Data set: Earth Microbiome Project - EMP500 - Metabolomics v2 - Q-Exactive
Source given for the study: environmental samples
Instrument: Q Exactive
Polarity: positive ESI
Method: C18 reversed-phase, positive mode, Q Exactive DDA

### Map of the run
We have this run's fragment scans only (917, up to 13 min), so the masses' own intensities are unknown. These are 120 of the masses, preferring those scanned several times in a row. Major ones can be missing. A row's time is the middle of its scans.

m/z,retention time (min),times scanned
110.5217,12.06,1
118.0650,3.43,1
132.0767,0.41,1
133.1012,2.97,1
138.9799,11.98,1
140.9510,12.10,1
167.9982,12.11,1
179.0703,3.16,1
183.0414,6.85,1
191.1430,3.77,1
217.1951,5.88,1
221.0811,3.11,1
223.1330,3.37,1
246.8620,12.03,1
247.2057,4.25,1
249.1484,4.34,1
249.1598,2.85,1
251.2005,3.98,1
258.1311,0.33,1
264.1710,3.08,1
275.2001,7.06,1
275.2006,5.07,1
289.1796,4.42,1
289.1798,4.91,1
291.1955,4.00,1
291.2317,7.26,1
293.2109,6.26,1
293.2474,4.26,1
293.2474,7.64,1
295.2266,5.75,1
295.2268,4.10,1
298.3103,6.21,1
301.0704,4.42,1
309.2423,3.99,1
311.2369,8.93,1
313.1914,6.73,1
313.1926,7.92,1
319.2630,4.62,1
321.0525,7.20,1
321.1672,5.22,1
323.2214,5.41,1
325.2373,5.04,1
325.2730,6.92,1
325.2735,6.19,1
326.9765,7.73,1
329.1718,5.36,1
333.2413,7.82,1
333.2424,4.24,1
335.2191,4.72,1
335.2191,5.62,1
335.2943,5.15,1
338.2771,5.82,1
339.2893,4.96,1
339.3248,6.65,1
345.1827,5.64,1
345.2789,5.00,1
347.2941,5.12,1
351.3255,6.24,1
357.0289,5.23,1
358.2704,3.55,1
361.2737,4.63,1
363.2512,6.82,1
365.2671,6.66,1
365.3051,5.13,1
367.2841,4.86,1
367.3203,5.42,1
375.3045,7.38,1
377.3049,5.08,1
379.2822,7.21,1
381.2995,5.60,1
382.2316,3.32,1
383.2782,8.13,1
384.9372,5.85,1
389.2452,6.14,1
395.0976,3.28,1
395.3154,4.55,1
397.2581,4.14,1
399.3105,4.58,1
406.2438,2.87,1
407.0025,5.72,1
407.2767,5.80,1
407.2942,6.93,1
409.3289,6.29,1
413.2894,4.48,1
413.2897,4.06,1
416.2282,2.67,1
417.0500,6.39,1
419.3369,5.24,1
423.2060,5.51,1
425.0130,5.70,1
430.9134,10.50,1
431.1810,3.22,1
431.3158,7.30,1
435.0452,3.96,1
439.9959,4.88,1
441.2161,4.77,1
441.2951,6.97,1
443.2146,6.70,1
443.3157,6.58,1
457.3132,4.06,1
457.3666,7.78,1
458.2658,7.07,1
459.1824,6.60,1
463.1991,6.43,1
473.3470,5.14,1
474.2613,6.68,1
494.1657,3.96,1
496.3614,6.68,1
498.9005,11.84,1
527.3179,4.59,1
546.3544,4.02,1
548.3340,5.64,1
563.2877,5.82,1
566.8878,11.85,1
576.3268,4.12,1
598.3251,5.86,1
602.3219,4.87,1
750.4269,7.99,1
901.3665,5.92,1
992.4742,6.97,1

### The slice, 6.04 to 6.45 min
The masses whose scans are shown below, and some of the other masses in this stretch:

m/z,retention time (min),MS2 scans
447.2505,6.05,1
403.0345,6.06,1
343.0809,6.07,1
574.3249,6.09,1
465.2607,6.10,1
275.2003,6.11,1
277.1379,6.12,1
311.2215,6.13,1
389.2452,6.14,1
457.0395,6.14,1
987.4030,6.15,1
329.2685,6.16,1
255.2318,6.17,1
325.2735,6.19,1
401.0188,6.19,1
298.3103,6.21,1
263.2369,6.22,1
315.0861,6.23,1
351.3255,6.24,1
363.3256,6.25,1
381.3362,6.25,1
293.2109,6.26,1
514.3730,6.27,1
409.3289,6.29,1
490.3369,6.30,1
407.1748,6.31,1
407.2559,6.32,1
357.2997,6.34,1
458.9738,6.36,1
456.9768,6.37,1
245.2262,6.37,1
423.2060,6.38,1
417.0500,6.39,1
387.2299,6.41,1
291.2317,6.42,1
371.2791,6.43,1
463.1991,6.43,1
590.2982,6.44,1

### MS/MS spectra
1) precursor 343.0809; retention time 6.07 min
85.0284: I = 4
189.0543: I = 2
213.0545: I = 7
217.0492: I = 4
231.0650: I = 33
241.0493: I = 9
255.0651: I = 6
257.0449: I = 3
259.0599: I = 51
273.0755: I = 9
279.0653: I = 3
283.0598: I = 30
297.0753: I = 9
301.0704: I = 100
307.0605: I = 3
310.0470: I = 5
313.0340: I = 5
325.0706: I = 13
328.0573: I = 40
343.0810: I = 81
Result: Ion formula C18H15O7+; adduct and structure open. (p = 1.00).
Fragment ions:
- 85.0284 C4H5O2+
- 213.0545 C13H9O3+
- 217.0492 C12H9O4+
- 231.0650 C13H11O4+
- 241.0493 C14H9O4+
- 255.0651 C15H11O4+ (C3H4O3 lost)
- 259.0599 C14H11O5+ (C4H4O2 lost)
- 273.0755 C15H13O5+ (C3H2O2 lost)
- 283.0598 C16H11O5+ (C2H4O2 lost)
- 297.0753 C17H13O5+ (CH2O2 lost)
- 301.0704 C16H13O6+ (C2H2O lost)
- 313.0340 C16H9O7+ (C2H6 lost)
- 325.0706 C18H13O6+ (H2O lost)
- 328.0573 C17H12O7+•
- 343.0810 C18H15O7+ (precursor)

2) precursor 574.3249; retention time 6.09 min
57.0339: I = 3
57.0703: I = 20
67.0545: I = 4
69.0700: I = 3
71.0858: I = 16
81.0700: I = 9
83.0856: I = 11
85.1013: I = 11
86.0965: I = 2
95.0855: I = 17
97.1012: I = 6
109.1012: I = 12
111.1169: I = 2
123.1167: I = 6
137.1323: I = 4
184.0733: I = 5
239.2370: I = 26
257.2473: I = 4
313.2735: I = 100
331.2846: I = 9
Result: A weak lead: SQMG 16:0, C25H48O11S, [M+NH4]+. (p = 0.58).
Fragment ions:
- 57.0703 C4H9+
- 67.0545 C5H7+
- 71.0858 C5H11+
- 81.0700 C6H9+
- 83.0856 C6H11+
- 85.1013 C6H13+
- 95.0855 C7H11+
- 97.1012 C7H13+
- 109.1012 C8H13+
- 137.1323 C10H17+
- 239.2370 C16H31O+
- 257.2473 C16H33O2+
- 313.2735 C19H37O3+
- 331.2846 C19H39O4+

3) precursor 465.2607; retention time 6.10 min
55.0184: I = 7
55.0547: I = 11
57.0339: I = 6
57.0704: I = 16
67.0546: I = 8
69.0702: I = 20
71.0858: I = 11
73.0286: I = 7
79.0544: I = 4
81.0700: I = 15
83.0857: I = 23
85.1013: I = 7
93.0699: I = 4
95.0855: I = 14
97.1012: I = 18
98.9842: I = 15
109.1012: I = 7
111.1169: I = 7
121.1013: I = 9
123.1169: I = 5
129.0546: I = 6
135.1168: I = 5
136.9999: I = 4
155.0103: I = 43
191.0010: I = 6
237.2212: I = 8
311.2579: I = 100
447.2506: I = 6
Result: A weak lead: LPG 16:1, C22H43O9P, [M+H-H2O]+. (p = 0.59).
Fragment ions:
- 55.0184 C3H3O+
- 55.0547 C4H7+
- 57.0339 C3H5O+
- 57.0704 C4H9+
- 67.0546 C5H7+
- 69.0702 C5H9+
- 71.0858 C5H11+
- 73.0286 C3H5O2+
- 81.0700 C6H9+
- 83.0857 C6H11+
- 85.1013 C6H13+
- 93.0699 C7H9+
- 95.0855 C7H11+
- 97.1012 C7H13+
- 98.9842 H4O4P+
- 109.1012 C8H13+
- 111.1169 C8H15+
- 129.0546 C6H9O3+
- 155.0103 C3H8O5P+
- 237.2212 C16H29O+
- 311.2579 C19H35O3+
- 447.2506 C22H40O7P+ (H2O lost)

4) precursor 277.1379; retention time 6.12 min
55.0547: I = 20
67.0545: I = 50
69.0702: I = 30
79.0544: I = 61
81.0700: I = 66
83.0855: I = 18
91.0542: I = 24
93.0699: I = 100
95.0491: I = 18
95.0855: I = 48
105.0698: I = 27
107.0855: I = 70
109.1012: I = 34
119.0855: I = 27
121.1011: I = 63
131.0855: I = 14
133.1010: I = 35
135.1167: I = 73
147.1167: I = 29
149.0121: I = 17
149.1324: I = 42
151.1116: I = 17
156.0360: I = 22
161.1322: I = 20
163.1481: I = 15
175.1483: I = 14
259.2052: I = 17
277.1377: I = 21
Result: By mass alone: 163.1481 C12H19+, 161.1322 C12H17+, 151.1116 C10H15O+, 149.1324 C11H17+, 119.0855 C9H11+, 109.1012 C8H13+, 107.0855 C8H11+, 105.0698 C8H9+, 95.0855 C7H11+, 95.0491 C6H7O+, 93.0699 C7H9+, 91.0542 C7H7+, 83.0855 C6H11+, 81.0700 C6H9+, 79.0544 C6H7+, 69.0702 C5H9+, 67.0545 C5H7+, 55.0547 C4H7+. Often a marker: 91.0542 (benzyl or tropylium); isomers are possible.

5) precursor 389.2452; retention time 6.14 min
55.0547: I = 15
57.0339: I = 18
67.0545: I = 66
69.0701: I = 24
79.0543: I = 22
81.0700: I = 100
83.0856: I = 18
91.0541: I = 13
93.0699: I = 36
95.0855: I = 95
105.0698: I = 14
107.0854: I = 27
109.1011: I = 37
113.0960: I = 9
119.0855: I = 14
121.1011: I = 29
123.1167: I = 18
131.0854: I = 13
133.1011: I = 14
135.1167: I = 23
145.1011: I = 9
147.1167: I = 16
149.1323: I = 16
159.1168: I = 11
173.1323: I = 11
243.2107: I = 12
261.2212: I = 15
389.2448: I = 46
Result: By mass alone: 173.1323 C13H17+, 159.1168 C12H15+, 149.1323 C11H17+, 119.0855 C9H11+, 113.0960 C7H13O+, 109.1011 C8H13+, 107.0854 C8H11+, 105.0698 C8H9+, 95.0855 C7H11+, 93.0699 C7H9+, 91.0541 C7H7+, 83.0856 C6H11+, 81.0700 C6H9+, 79.0543 C6H7+, 69.0701 C5H9+, 67.0545 C5H7+, 57.0339 C3H5O+, 55.0547 C4H7+. Ranked ion formulas (unconfirmed): C20H38O5P+ 0.23.

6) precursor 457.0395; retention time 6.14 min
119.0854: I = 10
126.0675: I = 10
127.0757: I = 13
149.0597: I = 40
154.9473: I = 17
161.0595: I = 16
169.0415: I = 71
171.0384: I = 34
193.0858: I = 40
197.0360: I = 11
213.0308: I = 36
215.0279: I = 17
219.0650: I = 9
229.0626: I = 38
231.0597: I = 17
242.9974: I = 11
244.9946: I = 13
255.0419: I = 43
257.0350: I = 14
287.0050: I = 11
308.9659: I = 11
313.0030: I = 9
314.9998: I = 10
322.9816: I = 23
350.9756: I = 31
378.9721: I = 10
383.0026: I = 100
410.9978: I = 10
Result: By mass alone: 127.0757 C7H11O2+, 119.0854 C9H11+.

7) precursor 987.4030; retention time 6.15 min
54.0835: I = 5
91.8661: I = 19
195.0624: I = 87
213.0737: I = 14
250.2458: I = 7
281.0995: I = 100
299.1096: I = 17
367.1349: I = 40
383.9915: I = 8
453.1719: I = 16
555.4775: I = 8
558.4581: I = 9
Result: Likely formula C44H68O23 ([M+Na]+, ion C44H68NaO23+). (p = 0.90).
Chance of each structure for C44H68O23 [M+Na]+:
- CC(O)CC(=O)OC(C)CC(=O)OC(C)CC(=O)OC(C)CC(=O)OC(C)CC(=O)OC(C)CC(=O)OC(C)CC(=O)OC(C)CC(=O)OC(C)CC(=O)OC(C)CC(=O)OC(C)CC(=O)O (in silico) 0.22
- something else 0.78
Fragment ions:
- 195.0624 C8H12NaO4+
- 213.0737 C8H14NaO5+
- 281.0995 C12H18NaO6+
- 299.1096 C12H20NaO7+
- 453.1719 C20H30NaO10+

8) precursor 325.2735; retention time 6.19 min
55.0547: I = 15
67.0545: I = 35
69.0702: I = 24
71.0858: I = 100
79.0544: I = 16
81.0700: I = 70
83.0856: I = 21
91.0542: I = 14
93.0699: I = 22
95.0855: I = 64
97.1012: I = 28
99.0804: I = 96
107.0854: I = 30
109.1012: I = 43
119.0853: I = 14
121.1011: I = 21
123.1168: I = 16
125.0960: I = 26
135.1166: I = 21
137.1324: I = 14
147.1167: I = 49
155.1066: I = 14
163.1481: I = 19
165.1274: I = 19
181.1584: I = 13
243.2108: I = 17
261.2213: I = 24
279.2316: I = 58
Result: Likely formula C20H36O3 ([M+H]+, ion C20H37O3+). (p = 0.94).
Fragment ions:
- 55.0547 C4H7+
- 67.0545 C5H7+
- 69.0702 C5H9+
- 71.0858 C5H11+
- 79.0544 C6H7+
- 81.0700 C6H9+
- 83.0856 C6H11+
- 91.0542 C7H7+
- 93.0699 C7H9+
- 95.0855 C7H11+
- 97.1012 C7H13+
- 99.0804 C6H11O+
- 107.0854 C8H11+
- 109.1012 C8H13+
- 119.0853 C9H11+
- 125.0960 C8H13O+
- 137.1324 C10H17+
- 155.1066 C9H15O2+
- 163.1481 C12H19+
- 165.1274 C11H17O+
- 181.1584 C12H21O+
- 243.2108 C18H27+
- 261.2213 C18H29O+
- 279.2316 C18H31O2+ (C2H6O lost)

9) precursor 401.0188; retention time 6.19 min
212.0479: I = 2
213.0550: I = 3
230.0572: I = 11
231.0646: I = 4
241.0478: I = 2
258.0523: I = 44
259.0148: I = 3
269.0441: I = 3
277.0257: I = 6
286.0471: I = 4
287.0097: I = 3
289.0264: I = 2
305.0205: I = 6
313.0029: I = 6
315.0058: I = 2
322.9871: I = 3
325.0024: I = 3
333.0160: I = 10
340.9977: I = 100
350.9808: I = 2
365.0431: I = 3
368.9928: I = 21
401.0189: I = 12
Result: Likely formula C17H14Cl2O7 ([M+H]+, ion C17H15Cl2O7+). (p = 0.95).
Fragment ions:
- 230.0572 C13H10O4+•
- 231.0646 C13H11O4+
- 258.0523 C14H10O5+•
- 277.0257 C14H10ClO4+
- 305.0205 C15H10ClO5+ (C2H5ClO2 lost)
- 313.0029 C14H11Cl2O4+ (C3H4O3 lost)
- 333.0160 C16H10ClO6+
- 340.9977 C15H11Cl2O5+ (C2H4O2 lost)
- 368.9928 C16H11Cl2O6+ (CH4O lost)
- 401.0189 C17H15Cl2O7+ (precursor)

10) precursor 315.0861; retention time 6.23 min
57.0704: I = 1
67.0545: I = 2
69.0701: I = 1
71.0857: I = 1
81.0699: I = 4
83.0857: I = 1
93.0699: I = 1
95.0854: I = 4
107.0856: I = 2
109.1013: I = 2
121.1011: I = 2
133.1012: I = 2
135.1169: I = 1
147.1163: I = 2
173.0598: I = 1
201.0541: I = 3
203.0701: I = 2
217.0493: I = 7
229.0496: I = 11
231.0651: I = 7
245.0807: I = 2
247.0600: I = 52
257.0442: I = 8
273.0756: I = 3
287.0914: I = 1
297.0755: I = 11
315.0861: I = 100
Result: Ion formula C17H15O6+; adduct and structure open. (p = 1.00).
Fragment ions:
- 67.0545 C5H7+
- 81.0699 C6H9+
- 201.0541 C12H9O3+
- 203.0701 C12H11O3+
- 217.0493 C12H9O4+ (C5H6O2 lost)
- 229.0496 C13H9O4+ (C4H6O2 lost)
- 231.0651 C13H11O4+ (C4H4O2 lost)
- 245.0807 C14H13O4+ (C3H2O2 lost)
- 247.0600 C13H11O5+ (C4H4O lost)
- 257.0442 C14H9O5+ (C3H6O lost)
- 273.0756 C15H13O5+ (C2H2O lost)
- 297.0755 C17H13O5+ (H2O lost)
- 315.0861 C17H15O6+ (precursor)

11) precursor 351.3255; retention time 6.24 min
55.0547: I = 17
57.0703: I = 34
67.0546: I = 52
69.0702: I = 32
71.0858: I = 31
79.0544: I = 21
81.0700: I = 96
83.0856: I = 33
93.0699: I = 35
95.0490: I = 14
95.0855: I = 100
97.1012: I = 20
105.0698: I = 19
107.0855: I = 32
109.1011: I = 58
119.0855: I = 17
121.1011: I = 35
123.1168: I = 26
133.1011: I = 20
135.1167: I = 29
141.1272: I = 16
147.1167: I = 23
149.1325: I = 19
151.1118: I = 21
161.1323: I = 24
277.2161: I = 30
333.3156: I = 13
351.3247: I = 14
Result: Ion formula C23H43O2+; adduct and structure open. (p = 0.98).
Fragment ions:
- 55.0547 C4H7+
- 57.0703 C4H9+
- 67.0546 C5H7+
- 69.0702 C5H9+
- 71.0858 C5H11+
- 79.0544 C6H7+
- 81.0700 C6H9+
- 83.0856 C6H11+
- 93.0699 C7H9+
- 95.0490 C6H7O+
- 95.0855 C7H11+
- 97.1012 C7H13+
- 105.0698 C8H9+
- 107.0855 C8H11+
- 109.1011 C8H13+
- 119.0855 C9H11+
- 141.1272 C9H17O+
- 149.1325 C11H17+
- 151.1118 C10H15O+
- 161.1323 C12H17+
- 333.3156 C23H41O+ (H2O lost)
- 351.3247 C23H43O2+ (precursor)

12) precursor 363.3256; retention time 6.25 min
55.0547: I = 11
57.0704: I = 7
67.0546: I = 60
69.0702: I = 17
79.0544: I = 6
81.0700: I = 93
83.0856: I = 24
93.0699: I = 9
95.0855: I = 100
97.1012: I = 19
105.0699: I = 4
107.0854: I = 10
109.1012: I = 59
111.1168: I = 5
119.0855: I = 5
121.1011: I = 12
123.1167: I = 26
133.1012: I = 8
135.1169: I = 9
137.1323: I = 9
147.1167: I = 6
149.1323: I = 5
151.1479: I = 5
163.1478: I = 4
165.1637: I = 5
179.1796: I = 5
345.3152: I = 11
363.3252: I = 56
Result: Ion formula C24H43O2+; adduct and structure open. (p = 1.00).
Fragment ions:
- 55.0547 C4H7+
- 57.0704 C4H9+
- 67.0546 C5H7+
- 69.0702 C5H9+
- 79.0544 C6H7+
- 81.0700 C6H9+
- 83.0856 C6H11+
- 93.0699 C7H9+
- 95.0855 C7H11+
- 97.1012 C7H13+
- 107.0854 C8H11+
- 109.1012 C8H13+
- 111.1168 C8H15+
- 119.0855 C9H11+
- 137.1323 C10H17+
- 149.1323 C11H17+
- 151.1479 C11H19+
- 165.1637 C12H21+
- 179.1796 C13H23+
- 345.3152 C24H41O+ (H2O lost)
- 363.3252 C24H43O2+ (precursor)

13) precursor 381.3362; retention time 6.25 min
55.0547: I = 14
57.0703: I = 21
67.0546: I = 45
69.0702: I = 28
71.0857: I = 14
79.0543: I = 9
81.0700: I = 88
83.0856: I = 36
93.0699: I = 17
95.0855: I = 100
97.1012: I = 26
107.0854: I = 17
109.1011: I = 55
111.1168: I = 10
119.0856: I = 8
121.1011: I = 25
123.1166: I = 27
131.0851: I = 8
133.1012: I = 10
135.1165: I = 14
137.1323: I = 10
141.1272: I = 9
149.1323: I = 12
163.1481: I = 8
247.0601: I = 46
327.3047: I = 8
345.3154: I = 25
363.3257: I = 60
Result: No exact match. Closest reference: 8-hydroxy-8-(3-octyloxiran-2-yl)octanoic acid, CCCCCCCCC1OC1C(O)CCCCCCC(=O)O ([M+H-H2O]+ 297.2424), shifted by +84.0939 (+C6H12). (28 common, 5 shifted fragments) That gives C24H45O3+. Reads as C6H12 more (longer chain). The scaffold is a hypothesis.
Fragment ions:
- 55.0547 C4H7+
- 57.0703 C4H9+
- 67.0546 C5H7+
- 69.0702 C5H9+
- 71.0857 C5H11+
- 79.0543 C6H7+
- 81.0700 C6H9+
- 83.0856 C6H11+
- 93.0699 C7H9+
- 95.0855 C7H11+
- 97.1012 C7H13+
- 107.0854 C8H11+
- 109.1011 C8H13+
- 119.0856 C9H11+
- 137.1323 C10H17+
- 141.1272 C9H17O+
- 149.1323 C11H17+
- 163.1481 C12H19+
- 327.3047 C24H39+ (3 H2O lost)
- 345.3154 C24H41O+ (2 H2O lost)
- 363.3257 C24H43O2+ (H2O lost)

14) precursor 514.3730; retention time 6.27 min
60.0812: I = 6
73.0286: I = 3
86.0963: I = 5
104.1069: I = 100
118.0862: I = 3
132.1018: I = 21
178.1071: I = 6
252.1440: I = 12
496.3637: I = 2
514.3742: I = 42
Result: [M+H]+ of C28H51NO7; a weak lead is LDGCC 18:2, CCCCCC=CCC=CCCCCCCCC(=O)OCC(O)COC(OCC[N+](C)(C)C)C(=O)[O-] or something close to it. (p = 0.53). Likely class: Fatty Acyls.
Fragment ions:
- 60.0812 C3H10N+
- 86.0963 C5H12N+
- 104.1069 C5H14NO+
- 132.1018 C6H14NO2+
- 178.1071 C7H16NO4+
- 252.1440 C10H22NO6+
- 514.3742 C28H52NO7+ (precursor)

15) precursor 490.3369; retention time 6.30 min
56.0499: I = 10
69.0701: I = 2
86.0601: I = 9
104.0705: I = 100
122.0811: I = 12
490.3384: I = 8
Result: Best formula C25H47NO8 as [M+H]+; not identified further.
Fragment ions:
- 56.0499 C3H6N+
- 86.0601 C4H8NO+
- 104.0705 C4H10NO2+
- 122.0811 C4H12NO3+
- 490.3384 C25H48NO8+ (precursor)

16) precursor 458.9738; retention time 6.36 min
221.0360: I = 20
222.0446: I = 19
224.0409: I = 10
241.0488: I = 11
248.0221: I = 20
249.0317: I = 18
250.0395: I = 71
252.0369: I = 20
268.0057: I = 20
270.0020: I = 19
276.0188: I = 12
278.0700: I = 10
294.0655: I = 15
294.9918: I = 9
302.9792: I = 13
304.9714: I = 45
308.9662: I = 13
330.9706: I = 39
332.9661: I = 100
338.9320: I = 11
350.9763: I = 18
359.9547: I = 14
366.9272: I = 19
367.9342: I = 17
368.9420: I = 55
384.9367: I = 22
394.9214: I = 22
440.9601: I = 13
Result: No annotation.

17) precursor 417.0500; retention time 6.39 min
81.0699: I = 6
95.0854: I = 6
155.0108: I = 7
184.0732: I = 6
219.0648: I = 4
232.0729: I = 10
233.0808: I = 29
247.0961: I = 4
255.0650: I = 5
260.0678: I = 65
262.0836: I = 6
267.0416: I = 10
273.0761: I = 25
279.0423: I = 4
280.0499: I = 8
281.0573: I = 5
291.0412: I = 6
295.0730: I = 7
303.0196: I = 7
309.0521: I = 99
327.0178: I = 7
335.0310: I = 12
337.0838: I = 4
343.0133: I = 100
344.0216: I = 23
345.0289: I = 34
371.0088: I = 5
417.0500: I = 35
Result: Ranked ion formulas (unconfirmed): C16H19O9P2+ 0.69; C18H19Cl2O7+ 0.24. Top candidate: [M+H]+ of C16H18O9P2. If C16H19O9P2+: assigned product ions: 371.0088 C14H13O8P2+, 345.0289 C13H15O7P2+, 343.0133 C13H13O7P2+, 327.0178 C13H13O6P2+, 309.0521 C14H14O6P+, 295.0730 C14H16O5P+, 291.0412 C14H12O5P+, 281.0573 C13H14O5P+, 273.0761 C15H13O5+, 267.0416 C12H12O5P+, 255.0650 C15H11O4+, 247.0961 C14H15O4+, 233.0808 C13H13O4+, 219.0648 C12H11O4+, 155.0108 C3H8O5P+, 95.0854 C7H11+, 81.0699 C6H9+.

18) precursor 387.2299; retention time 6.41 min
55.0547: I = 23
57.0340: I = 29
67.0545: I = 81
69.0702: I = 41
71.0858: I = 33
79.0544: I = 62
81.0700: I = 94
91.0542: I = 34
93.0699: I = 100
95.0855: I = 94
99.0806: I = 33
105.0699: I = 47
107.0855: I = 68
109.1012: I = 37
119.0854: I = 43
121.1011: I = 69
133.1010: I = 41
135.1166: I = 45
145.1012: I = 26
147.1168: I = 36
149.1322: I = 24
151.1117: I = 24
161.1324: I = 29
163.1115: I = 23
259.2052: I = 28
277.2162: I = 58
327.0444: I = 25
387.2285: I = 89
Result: The ion is best explained as C22H36KO3+.
Fragment ions:
- 55.0547 C4H7+
- 57.0340 C3H5O+
- 67.0545 C5H7+
- 69.0702 C5H9+
- 71.0858 C5H11+
- 79.0544 C6H7+
- 81.0700 C6H9+
- 91.0542 C7H7+
- 93.0699 C7H9+
- 95.0855 C7H11+
- 99.0806 C6H11O+
- 105.0699 C8H9+
- 107.0855 C8H11+
- 109.1012 C8H13+
- 119.0854 C9H11+
- 149.1322 C11H17+
- 151.1117 C10H15O+
- 161.1324 C12H17+
- 163.1115 C11H15O+
- 259.2052 C18H27O+
- 277.2162 C18H29O2+
- 387.2285 C22H36KO3+ (precursor)

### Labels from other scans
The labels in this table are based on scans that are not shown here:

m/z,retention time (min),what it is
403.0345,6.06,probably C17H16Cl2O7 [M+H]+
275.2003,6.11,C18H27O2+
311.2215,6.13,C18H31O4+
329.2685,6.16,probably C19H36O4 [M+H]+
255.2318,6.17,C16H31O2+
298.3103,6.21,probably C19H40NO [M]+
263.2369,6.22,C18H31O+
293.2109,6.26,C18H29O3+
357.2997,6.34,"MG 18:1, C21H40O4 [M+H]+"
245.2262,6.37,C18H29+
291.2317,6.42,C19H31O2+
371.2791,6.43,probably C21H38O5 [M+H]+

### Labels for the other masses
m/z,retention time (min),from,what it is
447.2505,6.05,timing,probably [M+H-2H2O]+ of the molecule that gives 465.2607 (tentatively LPG 16:1)
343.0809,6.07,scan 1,C18H15O7+
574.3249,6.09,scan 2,"tentatively SQMG 16:0, C25H48O11S [M+NH4]+"
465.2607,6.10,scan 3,"tentatively LPG 16:1, C22H43O9P [M+H-H2O]+"
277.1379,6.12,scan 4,unknown
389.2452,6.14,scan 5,unknown
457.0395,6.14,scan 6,unknown
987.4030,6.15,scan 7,probably C44H68O23 [M+Na]+
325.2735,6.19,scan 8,probably C20H36O3 [M+H]+
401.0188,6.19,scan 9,probably C17H14Cl2O7 [M+H]+
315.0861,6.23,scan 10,C17H15O6+
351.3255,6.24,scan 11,C23H43O2+
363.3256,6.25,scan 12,C24H43O2+
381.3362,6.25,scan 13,C24H45O3+
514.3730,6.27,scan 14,"tentatively LDGCC 18:2 or an isomer, C28H51NO7 [M+H]+"
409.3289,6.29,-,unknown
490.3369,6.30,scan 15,probably C25H47NO8 [M+H]+
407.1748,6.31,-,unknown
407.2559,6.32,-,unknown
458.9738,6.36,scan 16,unknown
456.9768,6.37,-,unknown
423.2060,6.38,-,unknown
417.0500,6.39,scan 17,unknown
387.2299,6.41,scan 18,C22H36KO3+
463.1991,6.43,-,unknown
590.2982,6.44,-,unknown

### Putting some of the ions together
- At 6.10 min, 2 masses probably come from one molecule, tentatively LPG 16:1 (C22H43O9P): 465.2607 [M+H-H2O]+ and 447.2505 [M+H-2H2O]+.